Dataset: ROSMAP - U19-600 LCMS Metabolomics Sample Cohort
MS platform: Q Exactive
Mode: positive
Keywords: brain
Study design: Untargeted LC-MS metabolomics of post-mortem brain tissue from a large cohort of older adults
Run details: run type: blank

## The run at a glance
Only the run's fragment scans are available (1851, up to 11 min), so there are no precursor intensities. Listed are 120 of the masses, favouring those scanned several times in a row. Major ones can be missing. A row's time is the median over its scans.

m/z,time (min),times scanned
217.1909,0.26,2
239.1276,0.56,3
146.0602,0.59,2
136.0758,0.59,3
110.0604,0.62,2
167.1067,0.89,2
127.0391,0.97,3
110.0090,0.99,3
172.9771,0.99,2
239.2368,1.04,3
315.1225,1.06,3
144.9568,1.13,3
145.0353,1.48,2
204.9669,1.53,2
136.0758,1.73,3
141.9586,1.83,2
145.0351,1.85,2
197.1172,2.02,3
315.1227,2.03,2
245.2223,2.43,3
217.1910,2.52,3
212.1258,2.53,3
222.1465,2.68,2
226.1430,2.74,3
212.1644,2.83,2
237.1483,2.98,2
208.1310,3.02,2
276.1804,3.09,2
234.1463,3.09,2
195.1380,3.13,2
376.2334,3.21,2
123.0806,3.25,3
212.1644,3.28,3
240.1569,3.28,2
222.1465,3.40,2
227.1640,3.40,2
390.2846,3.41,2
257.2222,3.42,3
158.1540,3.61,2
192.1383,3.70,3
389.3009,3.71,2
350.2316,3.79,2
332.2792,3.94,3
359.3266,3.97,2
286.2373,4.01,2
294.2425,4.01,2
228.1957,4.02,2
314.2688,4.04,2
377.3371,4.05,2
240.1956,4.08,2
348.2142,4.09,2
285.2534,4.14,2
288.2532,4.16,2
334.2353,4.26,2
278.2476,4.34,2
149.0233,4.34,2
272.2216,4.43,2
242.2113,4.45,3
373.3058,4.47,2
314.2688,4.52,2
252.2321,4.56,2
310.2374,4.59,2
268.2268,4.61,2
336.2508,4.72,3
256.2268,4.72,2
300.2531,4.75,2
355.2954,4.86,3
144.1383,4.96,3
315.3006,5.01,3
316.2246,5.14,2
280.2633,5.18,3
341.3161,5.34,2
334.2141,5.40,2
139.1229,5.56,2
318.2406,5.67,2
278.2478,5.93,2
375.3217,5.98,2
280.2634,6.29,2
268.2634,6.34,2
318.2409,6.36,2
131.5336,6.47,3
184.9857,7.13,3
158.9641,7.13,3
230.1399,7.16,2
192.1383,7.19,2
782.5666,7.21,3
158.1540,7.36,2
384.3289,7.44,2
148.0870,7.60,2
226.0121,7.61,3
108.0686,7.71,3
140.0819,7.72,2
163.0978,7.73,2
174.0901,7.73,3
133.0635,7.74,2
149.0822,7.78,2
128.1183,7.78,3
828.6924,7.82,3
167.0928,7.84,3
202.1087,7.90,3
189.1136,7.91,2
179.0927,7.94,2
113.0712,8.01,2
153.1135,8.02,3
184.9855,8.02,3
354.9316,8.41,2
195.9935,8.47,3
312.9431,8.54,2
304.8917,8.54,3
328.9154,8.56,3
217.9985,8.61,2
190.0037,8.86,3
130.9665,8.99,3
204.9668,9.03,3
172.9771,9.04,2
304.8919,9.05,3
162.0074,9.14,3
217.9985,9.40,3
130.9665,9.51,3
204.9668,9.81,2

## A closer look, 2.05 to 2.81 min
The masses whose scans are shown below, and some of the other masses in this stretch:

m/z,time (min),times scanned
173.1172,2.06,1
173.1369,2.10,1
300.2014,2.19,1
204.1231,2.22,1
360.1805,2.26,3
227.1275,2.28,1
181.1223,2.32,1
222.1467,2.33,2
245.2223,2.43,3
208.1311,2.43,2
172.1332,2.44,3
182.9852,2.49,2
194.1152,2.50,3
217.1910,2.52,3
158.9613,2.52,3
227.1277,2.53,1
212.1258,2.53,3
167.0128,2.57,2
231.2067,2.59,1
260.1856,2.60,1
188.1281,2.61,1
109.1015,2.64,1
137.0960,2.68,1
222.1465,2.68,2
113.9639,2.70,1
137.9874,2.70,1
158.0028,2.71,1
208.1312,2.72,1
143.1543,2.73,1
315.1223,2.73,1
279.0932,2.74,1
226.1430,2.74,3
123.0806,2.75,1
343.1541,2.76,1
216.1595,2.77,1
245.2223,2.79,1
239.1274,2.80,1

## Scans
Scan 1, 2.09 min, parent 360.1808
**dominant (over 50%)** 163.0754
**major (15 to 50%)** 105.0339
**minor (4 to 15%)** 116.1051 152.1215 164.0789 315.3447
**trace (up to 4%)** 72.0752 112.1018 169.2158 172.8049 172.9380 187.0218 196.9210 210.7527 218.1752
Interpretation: Composition C20H26NO5+; not identified further. Another ion of the same compound would help confirm this.

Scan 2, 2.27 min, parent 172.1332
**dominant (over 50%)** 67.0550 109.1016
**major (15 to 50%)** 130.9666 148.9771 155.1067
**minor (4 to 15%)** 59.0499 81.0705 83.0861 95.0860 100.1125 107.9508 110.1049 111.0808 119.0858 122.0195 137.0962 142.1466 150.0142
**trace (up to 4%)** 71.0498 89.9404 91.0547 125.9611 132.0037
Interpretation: Fragments: 109.1016 C8H13+, 67.0550 C5H7+. Ion C9H18NO2+, likely [M+NH4]+ of C9H14O2; structure open.

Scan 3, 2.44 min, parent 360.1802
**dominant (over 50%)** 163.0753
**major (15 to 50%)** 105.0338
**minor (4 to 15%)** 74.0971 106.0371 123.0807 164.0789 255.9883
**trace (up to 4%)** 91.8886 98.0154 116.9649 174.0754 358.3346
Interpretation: Tentatively Di(propylene glycol) dibenzoate, CC(COCC(C)OC(=O)c1ccccc1)OC(=O)c1ccccc1 (C20H22O5, [M+NH4]+). Likely class: Benzene and substituted derivatives.
Candidates for C20H22O5 [M+NH4]+, with the chance of each:
Di(propylene glycol) dibenzoate, CC(COCC(C)OC(=O)c1ccccc1)OC(=O)c1ccccc1: 0.61
2-(2-benzoyloxypropoxy)propyl benzoate, CC(COC(=O)c1ccccc1)OCC(C)OC(=O)c1ccccc1: 0.14
2-(1-benzoyloxypropan-2-yloxy)propyl benzoate, CC(COC(=O)c1ccccc1)OC(C)COC(=O)c1ccccc1: 0.06
3-(3-benzoyloxypropoxy)propyl benzoate, O=C(OCCCOCCCOC(=O)c1ccccc1)c1ccccc1: 0.04
none of these: 0.15

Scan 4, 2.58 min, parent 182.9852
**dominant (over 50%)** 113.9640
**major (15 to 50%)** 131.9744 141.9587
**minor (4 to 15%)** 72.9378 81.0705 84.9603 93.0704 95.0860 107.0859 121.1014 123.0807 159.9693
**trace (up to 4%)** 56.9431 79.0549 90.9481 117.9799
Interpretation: Likely inorganic or metal-containing ion.

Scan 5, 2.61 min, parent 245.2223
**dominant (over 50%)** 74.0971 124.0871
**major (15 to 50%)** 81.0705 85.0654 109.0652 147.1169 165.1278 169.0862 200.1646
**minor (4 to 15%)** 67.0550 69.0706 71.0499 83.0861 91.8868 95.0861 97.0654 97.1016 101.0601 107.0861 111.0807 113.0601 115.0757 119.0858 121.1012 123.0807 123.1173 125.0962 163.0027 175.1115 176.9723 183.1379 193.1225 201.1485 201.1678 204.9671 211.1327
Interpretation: Losses from the precursor: C2H7N to 200.1646. Fragments with one fitting formula: 115.0757 C6H11O2+, 85.0654 C5H9O+, 83.0861 C6H11+, 74.0971 C4H12N+, 71.0499 C4H7O+.

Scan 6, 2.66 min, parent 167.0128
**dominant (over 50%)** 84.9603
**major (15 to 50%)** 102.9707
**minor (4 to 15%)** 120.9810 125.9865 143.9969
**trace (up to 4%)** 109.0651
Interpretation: Likely inorganic or metal-containing ion.

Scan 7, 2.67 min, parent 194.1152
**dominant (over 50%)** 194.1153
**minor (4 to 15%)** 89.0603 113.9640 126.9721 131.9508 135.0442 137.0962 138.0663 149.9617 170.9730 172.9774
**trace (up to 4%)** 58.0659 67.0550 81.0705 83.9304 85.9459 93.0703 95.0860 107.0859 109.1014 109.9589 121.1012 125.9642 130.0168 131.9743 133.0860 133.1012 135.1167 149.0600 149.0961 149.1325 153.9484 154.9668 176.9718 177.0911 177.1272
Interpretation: Likely inorganic or metal-containing ion. This scan alone may not settle the call.

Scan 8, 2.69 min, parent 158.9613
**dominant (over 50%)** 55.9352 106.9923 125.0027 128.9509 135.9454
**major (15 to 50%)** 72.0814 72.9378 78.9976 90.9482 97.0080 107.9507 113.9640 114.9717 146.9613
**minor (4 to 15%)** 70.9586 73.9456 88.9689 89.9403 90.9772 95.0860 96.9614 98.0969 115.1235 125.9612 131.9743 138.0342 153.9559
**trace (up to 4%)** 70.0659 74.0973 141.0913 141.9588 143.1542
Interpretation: Likely inorganic or metal-containing ion.

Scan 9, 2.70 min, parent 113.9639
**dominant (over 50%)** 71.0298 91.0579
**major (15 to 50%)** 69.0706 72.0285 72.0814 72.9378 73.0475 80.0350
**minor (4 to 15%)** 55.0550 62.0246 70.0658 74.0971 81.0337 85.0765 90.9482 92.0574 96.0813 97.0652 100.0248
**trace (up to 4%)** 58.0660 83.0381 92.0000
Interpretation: Likely iron adduct ion: FeC2H4NO+. This scan alone may not settle the call.

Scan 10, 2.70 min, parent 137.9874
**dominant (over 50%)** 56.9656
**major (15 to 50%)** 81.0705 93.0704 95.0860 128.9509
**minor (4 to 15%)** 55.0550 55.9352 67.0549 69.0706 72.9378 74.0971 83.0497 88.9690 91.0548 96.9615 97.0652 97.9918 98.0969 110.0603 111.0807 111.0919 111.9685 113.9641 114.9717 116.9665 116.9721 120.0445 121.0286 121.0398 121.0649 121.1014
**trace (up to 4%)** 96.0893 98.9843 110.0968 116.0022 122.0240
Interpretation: Likely inorganic or metal-containing ion. This scan alone may not settle the call.

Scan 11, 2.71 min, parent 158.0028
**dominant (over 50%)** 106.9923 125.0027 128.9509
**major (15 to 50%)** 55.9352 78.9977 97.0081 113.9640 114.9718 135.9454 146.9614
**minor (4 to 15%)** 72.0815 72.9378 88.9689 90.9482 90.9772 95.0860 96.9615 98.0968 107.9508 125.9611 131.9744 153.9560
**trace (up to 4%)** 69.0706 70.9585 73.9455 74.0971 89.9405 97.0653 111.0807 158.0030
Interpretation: Likely iron adduct ion: FeC5H10O2+. This scan alone may not settle the call.

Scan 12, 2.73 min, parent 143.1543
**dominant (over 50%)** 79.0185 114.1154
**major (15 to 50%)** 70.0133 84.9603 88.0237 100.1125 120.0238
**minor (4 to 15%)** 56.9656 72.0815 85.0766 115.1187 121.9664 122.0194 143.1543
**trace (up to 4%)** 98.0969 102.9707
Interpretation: Fragment formulas: 100.1125 C6H14N+, 85.0766 C4H9N2+, 72.0815 C4H10N+. Ion C8H19N2+, likely [M+H]+ of C8H18N2; structure open. Much of the strong signal is not assigned to this ion.

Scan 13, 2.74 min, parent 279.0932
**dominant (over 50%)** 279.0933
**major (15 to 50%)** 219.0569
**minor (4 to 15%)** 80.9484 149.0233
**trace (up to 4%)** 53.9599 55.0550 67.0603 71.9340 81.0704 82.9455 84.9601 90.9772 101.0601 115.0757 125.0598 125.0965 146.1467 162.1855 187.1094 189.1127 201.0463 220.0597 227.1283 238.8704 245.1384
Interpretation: Composition C18H16OP+; not identified further.

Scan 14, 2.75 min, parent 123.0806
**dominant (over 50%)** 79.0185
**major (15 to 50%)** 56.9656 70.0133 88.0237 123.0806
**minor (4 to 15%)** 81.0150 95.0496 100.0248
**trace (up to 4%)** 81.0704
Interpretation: Assigned product ions: 95.0496 C6H7O+, 79.0185 C5H3O+. Composition C8H11O+; not identified further. Possibly formed in the source.

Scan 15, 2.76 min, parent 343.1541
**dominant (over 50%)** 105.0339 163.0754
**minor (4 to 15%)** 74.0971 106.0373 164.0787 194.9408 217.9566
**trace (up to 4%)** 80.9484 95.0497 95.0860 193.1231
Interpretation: Assigned ions: 163.0754 C10H11O2+, 105.0339 C7H5O+. Tentatively Di(propylene glycol) dibenzoate, CC(COCC(C)OC(=O)c1ccccc1)OC(=O)c1ccccc1 (C20H22O5, [M+H]+).
Candidates for C20H22O5 [M+H]+, with the chance of each:
Di(propylene glycol) dibenzoate, CC(COCC(C)OC(=O)c1ccccc1)OC(=O)c1ccccc1: 0.59
2-(2-benzoyloxypropoxy)propyl benzoate, CC(COC(=O)c1ccccc1)OCC(C)OC(=O)c1ccccc1: 0.11
3-(3-benzoyloxypropoxy)propyl benzoate, O=C(OCCCOCCCOC(=O)c1ccccc1)c1ccccc1: 0.10
2-(1-benzoyloxypropan-2-yloxy)propyl benzoate, CC(COC(=O)c1ccccc1)OC(C)COC(=O)c1ccccc1: 0.09
none of these: 0.11

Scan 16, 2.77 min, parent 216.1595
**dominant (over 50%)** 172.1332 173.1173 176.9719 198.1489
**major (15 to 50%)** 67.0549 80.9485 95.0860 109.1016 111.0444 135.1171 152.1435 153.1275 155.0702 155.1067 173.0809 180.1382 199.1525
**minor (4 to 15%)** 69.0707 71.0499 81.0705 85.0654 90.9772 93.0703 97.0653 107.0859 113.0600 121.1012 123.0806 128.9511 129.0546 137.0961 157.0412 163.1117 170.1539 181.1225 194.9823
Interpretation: Assigned ions: 198.1489 C11H20NO2+, 173.1173 C9H17O3+, 172.1332 C9H18NO2+. Ion C11H22NO3+, likely [M+H]+ of C11H21NO3; structure open.

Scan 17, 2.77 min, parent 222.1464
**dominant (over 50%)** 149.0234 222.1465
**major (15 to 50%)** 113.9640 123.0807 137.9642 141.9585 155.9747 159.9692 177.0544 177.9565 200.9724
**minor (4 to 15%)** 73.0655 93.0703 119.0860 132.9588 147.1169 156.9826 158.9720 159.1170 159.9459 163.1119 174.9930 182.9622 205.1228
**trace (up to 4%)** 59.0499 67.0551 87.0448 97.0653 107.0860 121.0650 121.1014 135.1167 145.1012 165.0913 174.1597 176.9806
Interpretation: Composition C11H21NNaO2+; not identified further. Another ion of the same compound would help confirm this. Much of the strong signal is not assigned to this ion.

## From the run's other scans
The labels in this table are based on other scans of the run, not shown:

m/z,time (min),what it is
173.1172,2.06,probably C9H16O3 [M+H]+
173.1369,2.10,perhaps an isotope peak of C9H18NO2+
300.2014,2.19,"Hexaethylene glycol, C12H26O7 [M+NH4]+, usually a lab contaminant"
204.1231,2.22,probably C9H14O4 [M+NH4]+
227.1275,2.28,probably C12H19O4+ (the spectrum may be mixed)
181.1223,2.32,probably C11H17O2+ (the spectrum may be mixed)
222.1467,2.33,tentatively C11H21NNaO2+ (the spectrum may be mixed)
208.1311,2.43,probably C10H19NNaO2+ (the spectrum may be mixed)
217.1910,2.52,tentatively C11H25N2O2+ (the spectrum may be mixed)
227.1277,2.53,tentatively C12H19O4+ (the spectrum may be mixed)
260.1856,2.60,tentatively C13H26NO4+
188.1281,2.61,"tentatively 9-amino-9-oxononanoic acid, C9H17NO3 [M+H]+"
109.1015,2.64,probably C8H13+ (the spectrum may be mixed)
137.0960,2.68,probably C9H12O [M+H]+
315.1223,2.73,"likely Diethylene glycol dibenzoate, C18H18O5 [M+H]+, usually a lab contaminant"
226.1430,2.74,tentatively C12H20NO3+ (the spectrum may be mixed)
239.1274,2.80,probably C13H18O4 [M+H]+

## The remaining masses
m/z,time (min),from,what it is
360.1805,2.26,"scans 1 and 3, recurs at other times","tentatively Di(propylene glycol) dibenzoate, C20H22O5 [M+NH4]+, usually a lab contaminant (perhaps background, or a peak's tail)"
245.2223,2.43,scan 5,unassigned
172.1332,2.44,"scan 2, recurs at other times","probably C9H14O2 [M+NH4]+ (perhaps background, or a peak's tail)"
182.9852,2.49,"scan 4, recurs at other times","probably an inorganic or metal-containing ion (perhaps background, or a peak's tail)"
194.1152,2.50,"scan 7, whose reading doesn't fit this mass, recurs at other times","unassigned (perhaps background, or a peak's tail)"
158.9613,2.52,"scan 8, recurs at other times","probably an inorganic or metal-containing ion (perhaps background, or a peak's tail)"
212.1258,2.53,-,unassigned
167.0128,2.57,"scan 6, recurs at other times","probably an inorganic or metal-containing ion (perhaps background, or a peak's tail)"
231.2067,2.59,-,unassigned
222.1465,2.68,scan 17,probably C11H21NNaO2+ (the spectrum may be mixed)
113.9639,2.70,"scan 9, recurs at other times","probably an iron adduct ion (perhaps background, or a peak's tail)"
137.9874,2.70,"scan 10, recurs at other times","probably an inorganic or metal-containing ion (perhaps background, or a peak's tail)"
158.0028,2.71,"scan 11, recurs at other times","probably an iron adduct ion (perhaps background, or a peak's tail)"
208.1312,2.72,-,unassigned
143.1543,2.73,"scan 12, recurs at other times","probably C8H18N2 [M+H]+ (the spectrum may be mixed) (perhaps background, or a peak's tail)"
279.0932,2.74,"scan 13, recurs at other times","probably C18H16OP+ (perhaps background, or a peak's tail)"
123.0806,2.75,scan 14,C8H11O+
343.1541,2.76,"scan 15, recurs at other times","tentatively Di(propylene glycol) dibenzoate, C20H22O5 [M+H]+, usually a lab contaminant (perhaps background, or a peak's tail)"
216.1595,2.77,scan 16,probably C11H21NO3 [M+H]+
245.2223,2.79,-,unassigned